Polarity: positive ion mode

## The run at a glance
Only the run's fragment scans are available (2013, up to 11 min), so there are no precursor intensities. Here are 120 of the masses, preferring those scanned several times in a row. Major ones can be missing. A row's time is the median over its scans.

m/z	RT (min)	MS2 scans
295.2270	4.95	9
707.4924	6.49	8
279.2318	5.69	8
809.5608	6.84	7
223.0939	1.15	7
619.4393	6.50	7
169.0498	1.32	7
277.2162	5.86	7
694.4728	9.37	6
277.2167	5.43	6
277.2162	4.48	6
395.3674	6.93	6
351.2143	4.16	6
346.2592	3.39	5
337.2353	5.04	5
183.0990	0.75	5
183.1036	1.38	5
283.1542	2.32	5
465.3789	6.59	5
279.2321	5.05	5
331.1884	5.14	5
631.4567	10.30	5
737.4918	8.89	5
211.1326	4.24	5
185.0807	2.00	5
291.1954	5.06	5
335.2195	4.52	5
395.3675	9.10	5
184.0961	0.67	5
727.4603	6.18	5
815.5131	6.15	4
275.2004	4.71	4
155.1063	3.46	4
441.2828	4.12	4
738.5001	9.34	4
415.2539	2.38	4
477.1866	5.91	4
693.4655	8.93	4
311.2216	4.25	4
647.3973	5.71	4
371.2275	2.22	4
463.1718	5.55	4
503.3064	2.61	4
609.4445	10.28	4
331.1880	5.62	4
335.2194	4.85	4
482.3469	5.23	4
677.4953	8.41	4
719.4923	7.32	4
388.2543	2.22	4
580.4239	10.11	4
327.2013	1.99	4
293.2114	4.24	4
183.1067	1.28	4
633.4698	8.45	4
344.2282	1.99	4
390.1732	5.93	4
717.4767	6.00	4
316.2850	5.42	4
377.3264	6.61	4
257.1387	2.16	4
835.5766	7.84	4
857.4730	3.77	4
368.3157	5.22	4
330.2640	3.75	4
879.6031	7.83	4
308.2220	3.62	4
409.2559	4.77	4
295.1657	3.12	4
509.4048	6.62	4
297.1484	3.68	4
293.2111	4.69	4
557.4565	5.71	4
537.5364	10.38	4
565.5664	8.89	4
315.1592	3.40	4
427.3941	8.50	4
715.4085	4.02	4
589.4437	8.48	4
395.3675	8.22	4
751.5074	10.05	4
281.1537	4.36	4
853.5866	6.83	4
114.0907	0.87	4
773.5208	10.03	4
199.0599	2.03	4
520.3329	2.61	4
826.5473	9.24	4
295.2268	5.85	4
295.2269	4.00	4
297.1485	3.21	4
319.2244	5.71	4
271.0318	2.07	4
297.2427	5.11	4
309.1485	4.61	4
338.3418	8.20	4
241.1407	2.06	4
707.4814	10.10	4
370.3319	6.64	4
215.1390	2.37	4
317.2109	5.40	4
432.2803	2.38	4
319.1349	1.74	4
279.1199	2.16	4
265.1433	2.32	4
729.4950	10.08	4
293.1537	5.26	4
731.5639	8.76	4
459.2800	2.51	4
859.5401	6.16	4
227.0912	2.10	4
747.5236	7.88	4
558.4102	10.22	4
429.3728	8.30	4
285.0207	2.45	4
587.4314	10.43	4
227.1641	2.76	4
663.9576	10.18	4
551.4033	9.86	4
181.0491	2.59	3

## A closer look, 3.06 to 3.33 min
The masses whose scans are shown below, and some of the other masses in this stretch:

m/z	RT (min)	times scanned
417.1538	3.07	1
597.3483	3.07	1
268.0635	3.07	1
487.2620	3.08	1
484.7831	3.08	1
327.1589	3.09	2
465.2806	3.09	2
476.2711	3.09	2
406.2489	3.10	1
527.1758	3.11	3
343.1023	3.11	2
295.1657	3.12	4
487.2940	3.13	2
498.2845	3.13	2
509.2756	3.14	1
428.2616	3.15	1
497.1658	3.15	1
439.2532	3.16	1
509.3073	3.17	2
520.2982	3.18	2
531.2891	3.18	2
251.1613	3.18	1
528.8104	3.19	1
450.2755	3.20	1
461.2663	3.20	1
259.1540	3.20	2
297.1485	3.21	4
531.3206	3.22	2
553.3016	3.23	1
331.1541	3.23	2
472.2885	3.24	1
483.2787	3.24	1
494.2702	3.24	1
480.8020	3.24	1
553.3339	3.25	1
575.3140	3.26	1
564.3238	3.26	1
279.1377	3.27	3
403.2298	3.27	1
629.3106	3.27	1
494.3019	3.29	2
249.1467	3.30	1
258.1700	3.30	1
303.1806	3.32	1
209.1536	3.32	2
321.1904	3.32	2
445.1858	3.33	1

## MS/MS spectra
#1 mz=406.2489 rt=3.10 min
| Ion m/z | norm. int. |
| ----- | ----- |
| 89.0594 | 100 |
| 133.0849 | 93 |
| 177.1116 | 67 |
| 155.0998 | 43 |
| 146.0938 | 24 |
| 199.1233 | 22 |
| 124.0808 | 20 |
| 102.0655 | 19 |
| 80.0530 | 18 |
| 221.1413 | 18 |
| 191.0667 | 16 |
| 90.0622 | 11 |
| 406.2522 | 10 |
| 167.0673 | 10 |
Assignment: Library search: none. No formula scored well. By mass alone: 102.0655 C3H8N3O+, 89.0594 C4H9O2+. Possible markers: 89.0594 (polyethylene glycol unit).

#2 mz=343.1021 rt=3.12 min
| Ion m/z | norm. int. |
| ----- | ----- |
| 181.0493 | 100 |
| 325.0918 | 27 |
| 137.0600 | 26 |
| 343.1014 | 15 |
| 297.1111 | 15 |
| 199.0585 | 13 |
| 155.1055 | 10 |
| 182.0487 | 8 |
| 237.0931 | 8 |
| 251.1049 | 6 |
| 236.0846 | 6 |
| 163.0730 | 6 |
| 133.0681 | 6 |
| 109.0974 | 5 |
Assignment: Best ion formula, uncertain: C15H19O9+.
Fragment ions: 343.1014 C15H19O9+ precursor | 325.0918 C15H17O8+ loss of H2O | 199.0585 C9H11O5+ loss of C6H8O4 | 181.0493 C9H9O4+ loss of C6H10O5 | 155.1055 C9H15O2+ loss of C6H4O7 | 137.0600 C8H9O2+

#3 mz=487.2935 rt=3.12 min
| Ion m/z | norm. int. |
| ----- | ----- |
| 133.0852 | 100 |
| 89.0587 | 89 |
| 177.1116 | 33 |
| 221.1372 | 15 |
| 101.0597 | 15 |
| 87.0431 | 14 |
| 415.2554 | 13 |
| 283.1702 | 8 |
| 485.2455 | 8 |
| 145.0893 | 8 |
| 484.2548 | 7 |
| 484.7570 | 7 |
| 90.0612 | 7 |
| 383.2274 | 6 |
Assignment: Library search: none. No formula scored well. By mass alone: 133.0852 C6H13O3+, 101.0597 C5H9O2+, 89.0587 C4H9O2+, 87.0431 C4H7O2+. Possible markers: 133.0852 (polyethylene glycol unit), 89.0587 (polyethylene glycol unit).

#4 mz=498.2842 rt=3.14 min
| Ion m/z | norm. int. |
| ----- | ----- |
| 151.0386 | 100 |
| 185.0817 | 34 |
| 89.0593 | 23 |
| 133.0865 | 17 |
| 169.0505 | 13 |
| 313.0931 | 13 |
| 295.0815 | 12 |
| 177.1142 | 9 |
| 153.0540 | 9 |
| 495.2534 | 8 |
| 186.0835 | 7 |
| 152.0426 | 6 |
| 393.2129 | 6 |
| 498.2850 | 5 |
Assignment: Best ion formula, uncertain: C29H40NO6+. This scan alone may not settle the call.
Fragment ions: 498.2850 C29H40NO6+ precursor | 313.0931 C17H15NO5+• | 295.0815 C17H13NO4+• | 185.0817 C12H11NO+• | 169.0505 C11H7NO+• | 153.0540 C8H9O3+ | 151.0386 C8H7O3+

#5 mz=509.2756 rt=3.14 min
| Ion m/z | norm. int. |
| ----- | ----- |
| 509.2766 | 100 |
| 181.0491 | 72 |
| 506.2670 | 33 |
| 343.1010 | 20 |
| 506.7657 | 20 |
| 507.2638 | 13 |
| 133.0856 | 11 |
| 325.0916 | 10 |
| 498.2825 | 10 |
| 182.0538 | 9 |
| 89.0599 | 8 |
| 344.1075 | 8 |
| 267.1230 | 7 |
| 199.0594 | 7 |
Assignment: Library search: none. No formula scored well. By mass alone: 133.0856 C6H13O3+, 89.0599 C4H9O2+. Possible markers: 133.0856 (polyethylene glycol unit).

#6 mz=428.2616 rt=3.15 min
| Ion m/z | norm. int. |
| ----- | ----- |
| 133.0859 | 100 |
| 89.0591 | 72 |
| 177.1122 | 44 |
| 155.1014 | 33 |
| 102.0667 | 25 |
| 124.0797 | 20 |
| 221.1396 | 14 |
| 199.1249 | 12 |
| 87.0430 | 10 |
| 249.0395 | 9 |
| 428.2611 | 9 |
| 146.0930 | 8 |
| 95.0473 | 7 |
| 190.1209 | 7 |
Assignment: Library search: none. No formula scored well. By mass alone: 133.0859 C6H13O3+, 89.0591 C4H9O2+, 87.0430 C4H7O2+. Possible markers: 133.0859 (polyethylene glycol unit), 89.0591 (polyethylene glycol unit).

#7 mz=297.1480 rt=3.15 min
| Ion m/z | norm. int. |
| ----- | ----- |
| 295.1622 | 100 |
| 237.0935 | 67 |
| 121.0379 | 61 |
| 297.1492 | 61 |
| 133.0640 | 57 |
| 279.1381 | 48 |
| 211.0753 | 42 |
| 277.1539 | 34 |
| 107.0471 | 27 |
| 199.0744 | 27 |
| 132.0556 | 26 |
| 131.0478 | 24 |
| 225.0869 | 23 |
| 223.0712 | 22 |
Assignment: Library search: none. No formula scored well.

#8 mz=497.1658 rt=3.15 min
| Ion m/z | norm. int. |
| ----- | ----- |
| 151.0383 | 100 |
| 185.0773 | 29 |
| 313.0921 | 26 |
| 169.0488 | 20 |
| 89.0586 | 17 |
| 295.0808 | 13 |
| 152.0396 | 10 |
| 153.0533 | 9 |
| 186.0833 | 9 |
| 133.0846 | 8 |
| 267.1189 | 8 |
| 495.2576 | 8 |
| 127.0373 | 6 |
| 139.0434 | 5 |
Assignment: Likely formula C23H28O12 ([M+H]+, ion C23H29O12+).
Fragment ions: 295.0808 C14H15O7+ | 169.0488 C8H9O4+ | 153.0533 C8H9O3+ | 151.0383 C8H7O3+ | 133.0846 C6H13O3+ | 89.0586 C4H9O2+
Candidates for C23H28O12 [M+H]+, with the chance of each: COc1cc(C(=O)OCC2OC(Oc3cc(OC)c(OC)c(OC)c3)C(O)C(O)C2O)ccc1O: 52% | not listed: 48%

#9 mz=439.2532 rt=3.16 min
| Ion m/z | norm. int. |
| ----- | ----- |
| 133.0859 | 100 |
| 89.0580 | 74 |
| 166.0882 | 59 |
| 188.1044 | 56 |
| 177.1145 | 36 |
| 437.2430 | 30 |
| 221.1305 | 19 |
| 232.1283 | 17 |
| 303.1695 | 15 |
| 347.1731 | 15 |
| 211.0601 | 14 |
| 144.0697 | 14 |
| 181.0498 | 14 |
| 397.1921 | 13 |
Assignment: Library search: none. No formula scored well. By mass alone: 133.0859 C6H13O3+. Possible markers: 133.0859 (polyethylene glycol unit).

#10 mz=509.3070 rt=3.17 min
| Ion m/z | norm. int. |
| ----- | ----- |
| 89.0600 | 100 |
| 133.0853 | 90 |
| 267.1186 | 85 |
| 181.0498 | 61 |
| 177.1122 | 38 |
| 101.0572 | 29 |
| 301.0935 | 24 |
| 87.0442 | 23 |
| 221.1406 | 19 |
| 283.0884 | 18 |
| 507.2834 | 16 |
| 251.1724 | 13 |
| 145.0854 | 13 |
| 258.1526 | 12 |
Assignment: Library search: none. No formula scored well. By mass alone: 145.0854 C7H13O3+, 133.0853 C6H13O3+, 89.0600 C4H9O2+, 87.0442 C4H7O2+. Possible markers: 133.0853 (polyethylene glycol unit), 89.0600 (polyethylene glycol unit).

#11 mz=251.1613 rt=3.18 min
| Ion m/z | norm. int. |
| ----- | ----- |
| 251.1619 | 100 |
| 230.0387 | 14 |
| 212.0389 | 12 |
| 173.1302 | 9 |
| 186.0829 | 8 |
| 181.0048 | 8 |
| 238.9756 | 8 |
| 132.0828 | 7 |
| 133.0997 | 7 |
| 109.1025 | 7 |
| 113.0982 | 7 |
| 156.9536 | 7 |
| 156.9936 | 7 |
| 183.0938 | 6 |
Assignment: Best ion formula, uncertain: C13H24NaO3+. This scan alone may not settle the call.

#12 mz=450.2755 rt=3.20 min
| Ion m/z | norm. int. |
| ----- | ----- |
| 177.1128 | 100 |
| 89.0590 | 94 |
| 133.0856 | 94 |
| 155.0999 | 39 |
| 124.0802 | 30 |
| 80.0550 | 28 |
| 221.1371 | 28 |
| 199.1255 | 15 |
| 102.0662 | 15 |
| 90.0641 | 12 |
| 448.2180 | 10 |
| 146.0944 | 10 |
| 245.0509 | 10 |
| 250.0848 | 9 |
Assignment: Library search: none. No formula scored well. By mass alone: 133.0856 C6H13O3+, 89.0590 C4H9O2+. Possible markers: 133.0856 (polyethylene glycol unit), 89.0590 (polyethylene glycol unit).

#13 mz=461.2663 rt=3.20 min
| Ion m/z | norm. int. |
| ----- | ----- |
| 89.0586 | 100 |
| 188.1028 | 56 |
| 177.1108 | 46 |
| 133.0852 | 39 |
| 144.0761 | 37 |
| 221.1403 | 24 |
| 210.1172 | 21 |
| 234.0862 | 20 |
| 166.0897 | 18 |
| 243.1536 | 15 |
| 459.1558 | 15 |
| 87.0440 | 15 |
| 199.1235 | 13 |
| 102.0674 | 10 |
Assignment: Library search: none. No formula scored well. By mass alone: 144.0761 C5H10N3O2+, 133.0852 C6H13O3+, 87.0440 C4H7O2+. Possible markers: 133.0852 (polyethylene glycol unit).

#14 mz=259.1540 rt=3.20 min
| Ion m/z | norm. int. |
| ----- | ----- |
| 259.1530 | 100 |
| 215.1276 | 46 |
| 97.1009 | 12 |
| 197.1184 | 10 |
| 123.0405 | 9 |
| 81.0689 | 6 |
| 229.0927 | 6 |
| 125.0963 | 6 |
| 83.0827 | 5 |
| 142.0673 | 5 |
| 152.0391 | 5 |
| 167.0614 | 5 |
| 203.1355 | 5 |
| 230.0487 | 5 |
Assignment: Best ion formula, uncertain: C13H23O5+.
Fragment ions: 259.1530 C13H23O5+ precursor | 215.1276 C11H19O4+ loss of C2H4O | 125.0963 C8H13O+ loss of C5H10O4 | 97.1009 C7H13+ loss of C6H10O5 | 81.0689 C6H9+ loss of C7H14O5
Candidates, with the chance of each: C=COC(=O)CCCCCCCC(=O)OCCO as [M+H]+ (in silico): 5% | 2-hydroxyethyl 3-(1,4-dioxaspiro[4.5]decan-6-yl)propanoate, O=C(CCC1CCCCC12OCCO2)OCCO as [M+H]+: 5% | bis(2-hydroxyethyl) nonanedioate, O=C(CCCCCCCC(=O)OCCO)OCCO as [M+H-H2O]+: 4% | not listed: 86%

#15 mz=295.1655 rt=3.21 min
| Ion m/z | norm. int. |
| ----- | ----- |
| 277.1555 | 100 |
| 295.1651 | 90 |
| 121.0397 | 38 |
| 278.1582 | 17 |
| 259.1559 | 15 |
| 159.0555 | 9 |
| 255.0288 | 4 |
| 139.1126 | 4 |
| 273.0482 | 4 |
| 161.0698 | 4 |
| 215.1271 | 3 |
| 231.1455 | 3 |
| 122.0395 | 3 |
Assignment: Best ion formula, uncertain: C15H23N2O4+. This scan alone may not settle the call.

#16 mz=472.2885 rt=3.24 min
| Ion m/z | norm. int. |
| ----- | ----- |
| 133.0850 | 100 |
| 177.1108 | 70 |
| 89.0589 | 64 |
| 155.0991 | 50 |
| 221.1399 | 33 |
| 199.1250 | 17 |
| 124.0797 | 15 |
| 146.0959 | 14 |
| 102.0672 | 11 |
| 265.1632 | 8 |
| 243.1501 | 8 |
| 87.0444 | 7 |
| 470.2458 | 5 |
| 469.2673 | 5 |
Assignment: Best ion formula, uncertain: C24H42NO8+. This scan alone may not settle the call.
Fragment ions: 265.1632 C12H25O6+ | 221.1399 C13H19NO2+• | 177.1108 C8H17O4+ | 146.0959 C10H12N+ | 133.0850 C6H13O3+ | 89.0589 C4H9O2+ | 87.0444 C4H7O2+

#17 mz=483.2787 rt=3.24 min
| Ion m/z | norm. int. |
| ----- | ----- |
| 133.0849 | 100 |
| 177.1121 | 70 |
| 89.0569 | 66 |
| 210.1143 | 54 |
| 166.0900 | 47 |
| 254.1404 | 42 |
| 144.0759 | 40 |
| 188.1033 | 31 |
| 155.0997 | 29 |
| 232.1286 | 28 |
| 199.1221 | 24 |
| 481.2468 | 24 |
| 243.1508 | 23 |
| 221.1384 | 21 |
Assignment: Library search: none. No formula scored well. By mass alone: 144.0759 C5H10N3O2+.

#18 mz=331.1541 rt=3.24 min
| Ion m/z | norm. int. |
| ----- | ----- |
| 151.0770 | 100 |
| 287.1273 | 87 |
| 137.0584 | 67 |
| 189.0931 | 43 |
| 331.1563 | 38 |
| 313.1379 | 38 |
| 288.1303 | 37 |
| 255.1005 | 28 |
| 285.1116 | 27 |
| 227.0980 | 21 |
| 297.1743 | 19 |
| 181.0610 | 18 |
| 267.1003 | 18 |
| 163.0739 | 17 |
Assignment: Likely formula C19H22O5 ([M+H]+, ion C19H23O5+). Much of the strong signal is not assigned to this ion.

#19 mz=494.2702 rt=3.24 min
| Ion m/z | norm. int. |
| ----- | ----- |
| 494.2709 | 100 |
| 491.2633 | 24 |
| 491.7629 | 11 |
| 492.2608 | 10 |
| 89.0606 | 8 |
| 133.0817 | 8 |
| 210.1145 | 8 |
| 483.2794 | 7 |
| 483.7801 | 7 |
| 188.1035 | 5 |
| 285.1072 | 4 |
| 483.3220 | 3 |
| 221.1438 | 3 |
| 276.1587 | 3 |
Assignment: Best ion formula, uncertain: C24H41NNaO8+. This ion alone may not settle the call.

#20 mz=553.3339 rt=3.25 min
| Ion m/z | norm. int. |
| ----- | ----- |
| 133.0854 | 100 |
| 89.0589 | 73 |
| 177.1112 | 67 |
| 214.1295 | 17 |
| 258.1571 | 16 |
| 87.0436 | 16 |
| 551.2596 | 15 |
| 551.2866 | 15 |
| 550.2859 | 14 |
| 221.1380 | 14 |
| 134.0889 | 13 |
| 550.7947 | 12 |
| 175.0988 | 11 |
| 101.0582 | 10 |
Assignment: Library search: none. No formula scored well. By mass alone: 133.0854 C6H13O3+, 89.0589 C4H9O2+, 87.0436 C4H7O2+. Possible markers: 133.0854 (polyethylene glycol unit), 89.0589 (polyethylene glycol unit).

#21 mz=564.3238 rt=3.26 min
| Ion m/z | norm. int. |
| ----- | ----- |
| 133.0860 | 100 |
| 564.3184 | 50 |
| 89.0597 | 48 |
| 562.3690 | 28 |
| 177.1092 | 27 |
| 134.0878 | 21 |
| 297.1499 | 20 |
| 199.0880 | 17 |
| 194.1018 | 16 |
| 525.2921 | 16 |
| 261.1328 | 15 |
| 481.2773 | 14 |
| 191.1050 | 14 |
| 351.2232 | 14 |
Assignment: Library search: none. No formula scored well. By mass alone: 133.0860 C6H13O3+, 89.0597 C4H9O2+. Possible markers: 133.0860 (polyethylene glycol unit), 89.0597 (polyethylene glycol unit).

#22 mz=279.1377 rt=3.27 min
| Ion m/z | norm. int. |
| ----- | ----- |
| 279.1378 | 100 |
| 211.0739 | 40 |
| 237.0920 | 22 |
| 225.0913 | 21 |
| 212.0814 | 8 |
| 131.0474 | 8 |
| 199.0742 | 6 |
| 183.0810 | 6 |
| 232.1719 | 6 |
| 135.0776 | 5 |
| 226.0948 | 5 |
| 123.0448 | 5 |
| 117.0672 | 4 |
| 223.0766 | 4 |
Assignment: Best ion formula, uncertain: C19H19O2+. This scan alone may not settle the call.

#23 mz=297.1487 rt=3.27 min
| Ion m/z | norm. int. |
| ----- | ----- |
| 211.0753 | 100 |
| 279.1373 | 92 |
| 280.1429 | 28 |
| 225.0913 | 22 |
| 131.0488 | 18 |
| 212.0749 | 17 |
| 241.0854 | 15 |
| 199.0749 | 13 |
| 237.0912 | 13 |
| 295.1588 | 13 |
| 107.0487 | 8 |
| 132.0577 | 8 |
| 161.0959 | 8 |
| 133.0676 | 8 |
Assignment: Likely formula C19H20O3 ([M+H]+, ion C19H21O3+).
Fragment ions: 279.1373 C19H19O2+ loss of H2O | 241.0854 C15H13O3+ loss of C4H8 | 211.0753 C14H11O2+ loss of C5H10O | 199.0749 C13H11O2+ loss of C6H10O | 161.0959 C11H13O+ loss of C8H8O2 | 131.0488 C9H7O+ loss of C10H14O2 | 107.0487 C7H7O+ loss of C12H14O2
Candidates for C19H20O3 [M+H]+, with the chance of each: Acerogenin L, O=C1CCCCc2ccc(cc2)Oc2cc(ccc2O)CC1: 11% | Oc1ccc2cc1Oc1ccc(cc1)CCC(O)CCC=C2 (in silico): 5% | not listed: 84%

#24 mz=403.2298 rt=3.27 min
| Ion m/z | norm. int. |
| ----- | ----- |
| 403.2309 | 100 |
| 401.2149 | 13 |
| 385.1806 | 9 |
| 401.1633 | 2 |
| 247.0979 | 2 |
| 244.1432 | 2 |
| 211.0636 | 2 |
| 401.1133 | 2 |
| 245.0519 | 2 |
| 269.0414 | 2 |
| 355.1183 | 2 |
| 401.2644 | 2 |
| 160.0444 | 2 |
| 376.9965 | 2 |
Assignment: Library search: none. No formula scored well.

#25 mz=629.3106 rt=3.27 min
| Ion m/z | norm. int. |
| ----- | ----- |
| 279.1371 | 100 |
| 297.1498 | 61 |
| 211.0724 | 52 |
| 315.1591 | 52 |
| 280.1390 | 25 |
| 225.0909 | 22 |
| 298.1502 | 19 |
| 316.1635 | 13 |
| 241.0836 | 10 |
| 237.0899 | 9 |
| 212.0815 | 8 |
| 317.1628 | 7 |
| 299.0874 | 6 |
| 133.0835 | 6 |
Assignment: Best ion formula, uncertain: C38H45O8+. This ion alone may not settle the call.

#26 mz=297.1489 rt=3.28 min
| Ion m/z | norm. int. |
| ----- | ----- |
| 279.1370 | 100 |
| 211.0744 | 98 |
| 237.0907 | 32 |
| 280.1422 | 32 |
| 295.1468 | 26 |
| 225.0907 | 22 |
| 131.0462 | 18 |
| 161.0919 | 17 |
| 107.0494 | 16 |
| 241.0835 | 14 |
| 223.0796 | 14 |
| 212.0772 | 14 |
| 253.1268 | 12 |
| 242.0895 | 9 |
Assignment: Ion formula C19H21O3+; adduct and structure open. This scan alone may not settle the call.
Fragment ions: 279.1370 C19H19O2+ loss of H2O | 237.0907 C16H13O2+ loss of C3H8O | 225.0907 C15H13O2+ loss of C4H8O | 211.0744 C14H11O2+ loss of C5H10O | 107.0494 C7H7O+ loss of C12H14O2

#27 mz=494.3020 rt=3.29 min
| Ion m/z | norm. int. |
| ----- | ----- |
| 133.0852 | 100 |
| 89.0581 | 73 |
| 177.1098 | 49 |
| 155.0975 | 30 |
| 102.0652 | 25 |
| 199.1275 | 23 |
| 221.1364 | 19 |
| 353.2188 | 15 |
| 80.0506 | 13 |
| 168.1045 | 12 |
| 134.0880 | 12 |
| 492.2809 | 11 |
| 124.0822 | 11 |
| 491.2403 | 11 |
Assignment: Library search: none. No formula scored well. By mass alone: 133.0852 C6H13O3+, 102.0652 C3H8N3O+. Possible markers: 133.0852 (polyethylene glycol unit).

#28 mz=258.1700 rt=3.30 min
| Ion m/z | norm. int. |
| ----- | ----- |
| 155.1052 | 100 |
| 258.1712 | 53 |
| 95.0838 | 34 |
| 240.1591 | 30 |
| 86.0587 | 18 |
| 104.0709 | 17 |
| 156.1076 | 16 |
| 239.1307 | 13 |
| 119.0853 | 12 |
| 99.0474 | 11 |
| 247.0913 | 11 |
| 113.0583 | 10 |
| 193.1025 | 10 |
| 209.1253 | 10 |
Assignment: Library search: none. No formula scored well. Neutral losses: H2O to 240.1591.

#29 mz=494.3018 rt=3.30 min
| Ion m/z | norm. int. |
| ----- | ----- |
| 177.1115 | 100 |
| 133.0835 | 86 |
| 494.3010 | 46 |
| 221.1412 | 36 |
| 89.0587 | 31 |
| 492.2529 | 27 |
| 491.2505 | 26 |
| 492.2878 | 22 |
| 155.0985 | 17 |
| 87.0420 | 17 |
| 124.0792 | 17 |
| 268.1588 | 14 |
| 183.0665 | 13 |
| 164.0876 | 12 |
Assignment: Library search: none. No formula scored well. By mass alone: 89.0587 C4H9O2+. Possible markers: 89.0587 (polyethylene glycol unit).

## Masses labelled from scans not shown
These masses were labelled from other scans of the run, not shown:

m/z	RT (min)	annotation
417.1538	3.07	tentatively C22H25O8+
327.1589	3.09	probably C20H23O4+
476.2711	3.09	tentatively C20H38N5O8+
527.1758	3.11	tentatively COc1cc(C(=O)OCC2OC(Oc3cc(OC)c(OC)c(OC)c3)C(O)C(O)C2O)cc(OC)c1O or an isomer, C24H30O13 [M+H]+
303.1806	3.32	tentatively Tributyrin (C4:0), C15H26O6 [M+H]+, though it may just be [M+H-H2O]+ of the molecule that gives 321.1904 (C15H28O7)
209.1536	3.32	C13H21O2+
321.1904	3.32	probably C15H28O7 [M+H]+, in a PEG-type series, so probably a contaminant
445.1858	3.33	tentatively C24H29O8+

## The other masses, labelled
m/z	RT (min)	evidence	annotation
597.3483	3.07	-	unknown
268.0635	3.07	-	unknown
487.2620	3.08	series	likely an ethoxylated polymer, in a series 44.026 Da apart in neutral mass
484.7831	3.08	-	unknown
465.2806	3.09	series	likely an ethoxylated polymer, in a series 44.026 Da apart in neutral mass
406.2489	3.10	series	likely an ethoxylated polymer, in a series 44.026 Da apart in neutral mass
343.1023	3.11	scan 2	tentatively C15H19O9+
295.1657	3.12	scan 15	tentatively C15H23N2O4+
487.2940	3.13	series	likely an ethoxylated polymer, in a series 44.026 Da apart in neutral mass
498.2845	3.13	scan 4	tentatively C29H40NO6+, in a PEG-type series, so probably a contaminant
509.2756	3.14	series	likely an ethoxylated polymer, in a series 44.026 Da apart in neutral mass
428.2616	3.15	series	likely an ethoxylated polymer, in a series 44.026 Da apart in neutral mass
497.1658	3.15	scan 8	probably C23H28O12 [M+H]+
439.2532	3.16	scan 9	unknown
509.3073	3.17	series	likely an ethoxylated polymer, in a series 44.026 Da apart in neutral mass
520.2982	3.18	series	likely an ethoxylated polymer, in a series 44.026 Da apart in neutral mass
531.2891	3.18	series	likely an ethoxylated polymer, in a series 44.026 Da apart in neutral mass
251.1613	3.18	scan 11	tentatively C13H24NaO3+
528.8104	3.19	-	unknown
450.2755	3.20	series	likely an ethoxylated polymer, in a series 44.026 Da apart in neutral mass
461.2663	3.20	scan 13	unknown
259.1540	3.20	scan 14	tentatively C13H23O5+
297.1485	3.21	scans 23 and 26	probably C19H20O3 [M+H]+
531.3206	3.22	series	likely an ethoxylated polymer, in a series 44.026 Da apart in neutral mass
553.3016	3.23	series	likely an ethoxylated polymer, in a series 44.026 Da apart in neutral mass
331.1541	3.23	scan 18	probably C19H22O5 [M+H]+ (the spectrum may be mixed)
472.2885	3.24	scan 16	tentatively C24H42NO8+, in a PEG-type series, so probably a contaminant
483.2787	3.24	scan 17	unknown
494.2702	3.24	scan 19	tentatively C24H41NNaO8+
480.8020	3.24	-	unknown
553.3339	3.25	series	likely an ethoxylated polymer, in a series 44.026 Da apart in neutral mass
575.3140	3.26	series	likely an ethoxylated polymer, in a series 44.026 Da apart in neutral mass
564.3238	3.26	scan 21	unknown
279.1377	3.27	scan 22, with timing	probably [M+H-H2O]+ of the molecule that gives 297.1485 (C19H20O3)
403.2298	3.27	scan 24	unknown
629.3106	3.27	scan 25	tentatively C38H45O8+
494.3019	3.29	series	likely an ethoxylated polymer, in a series 44.026 Da apart in neutral mass
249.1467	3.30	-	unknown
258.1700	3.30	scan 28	unknown

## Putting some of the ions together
- At 3.21 min, 2 masses probably come from one molecule, C19H20O3: 297.1485 [M+H]+ and 279.1377 [M+H-H2O]+.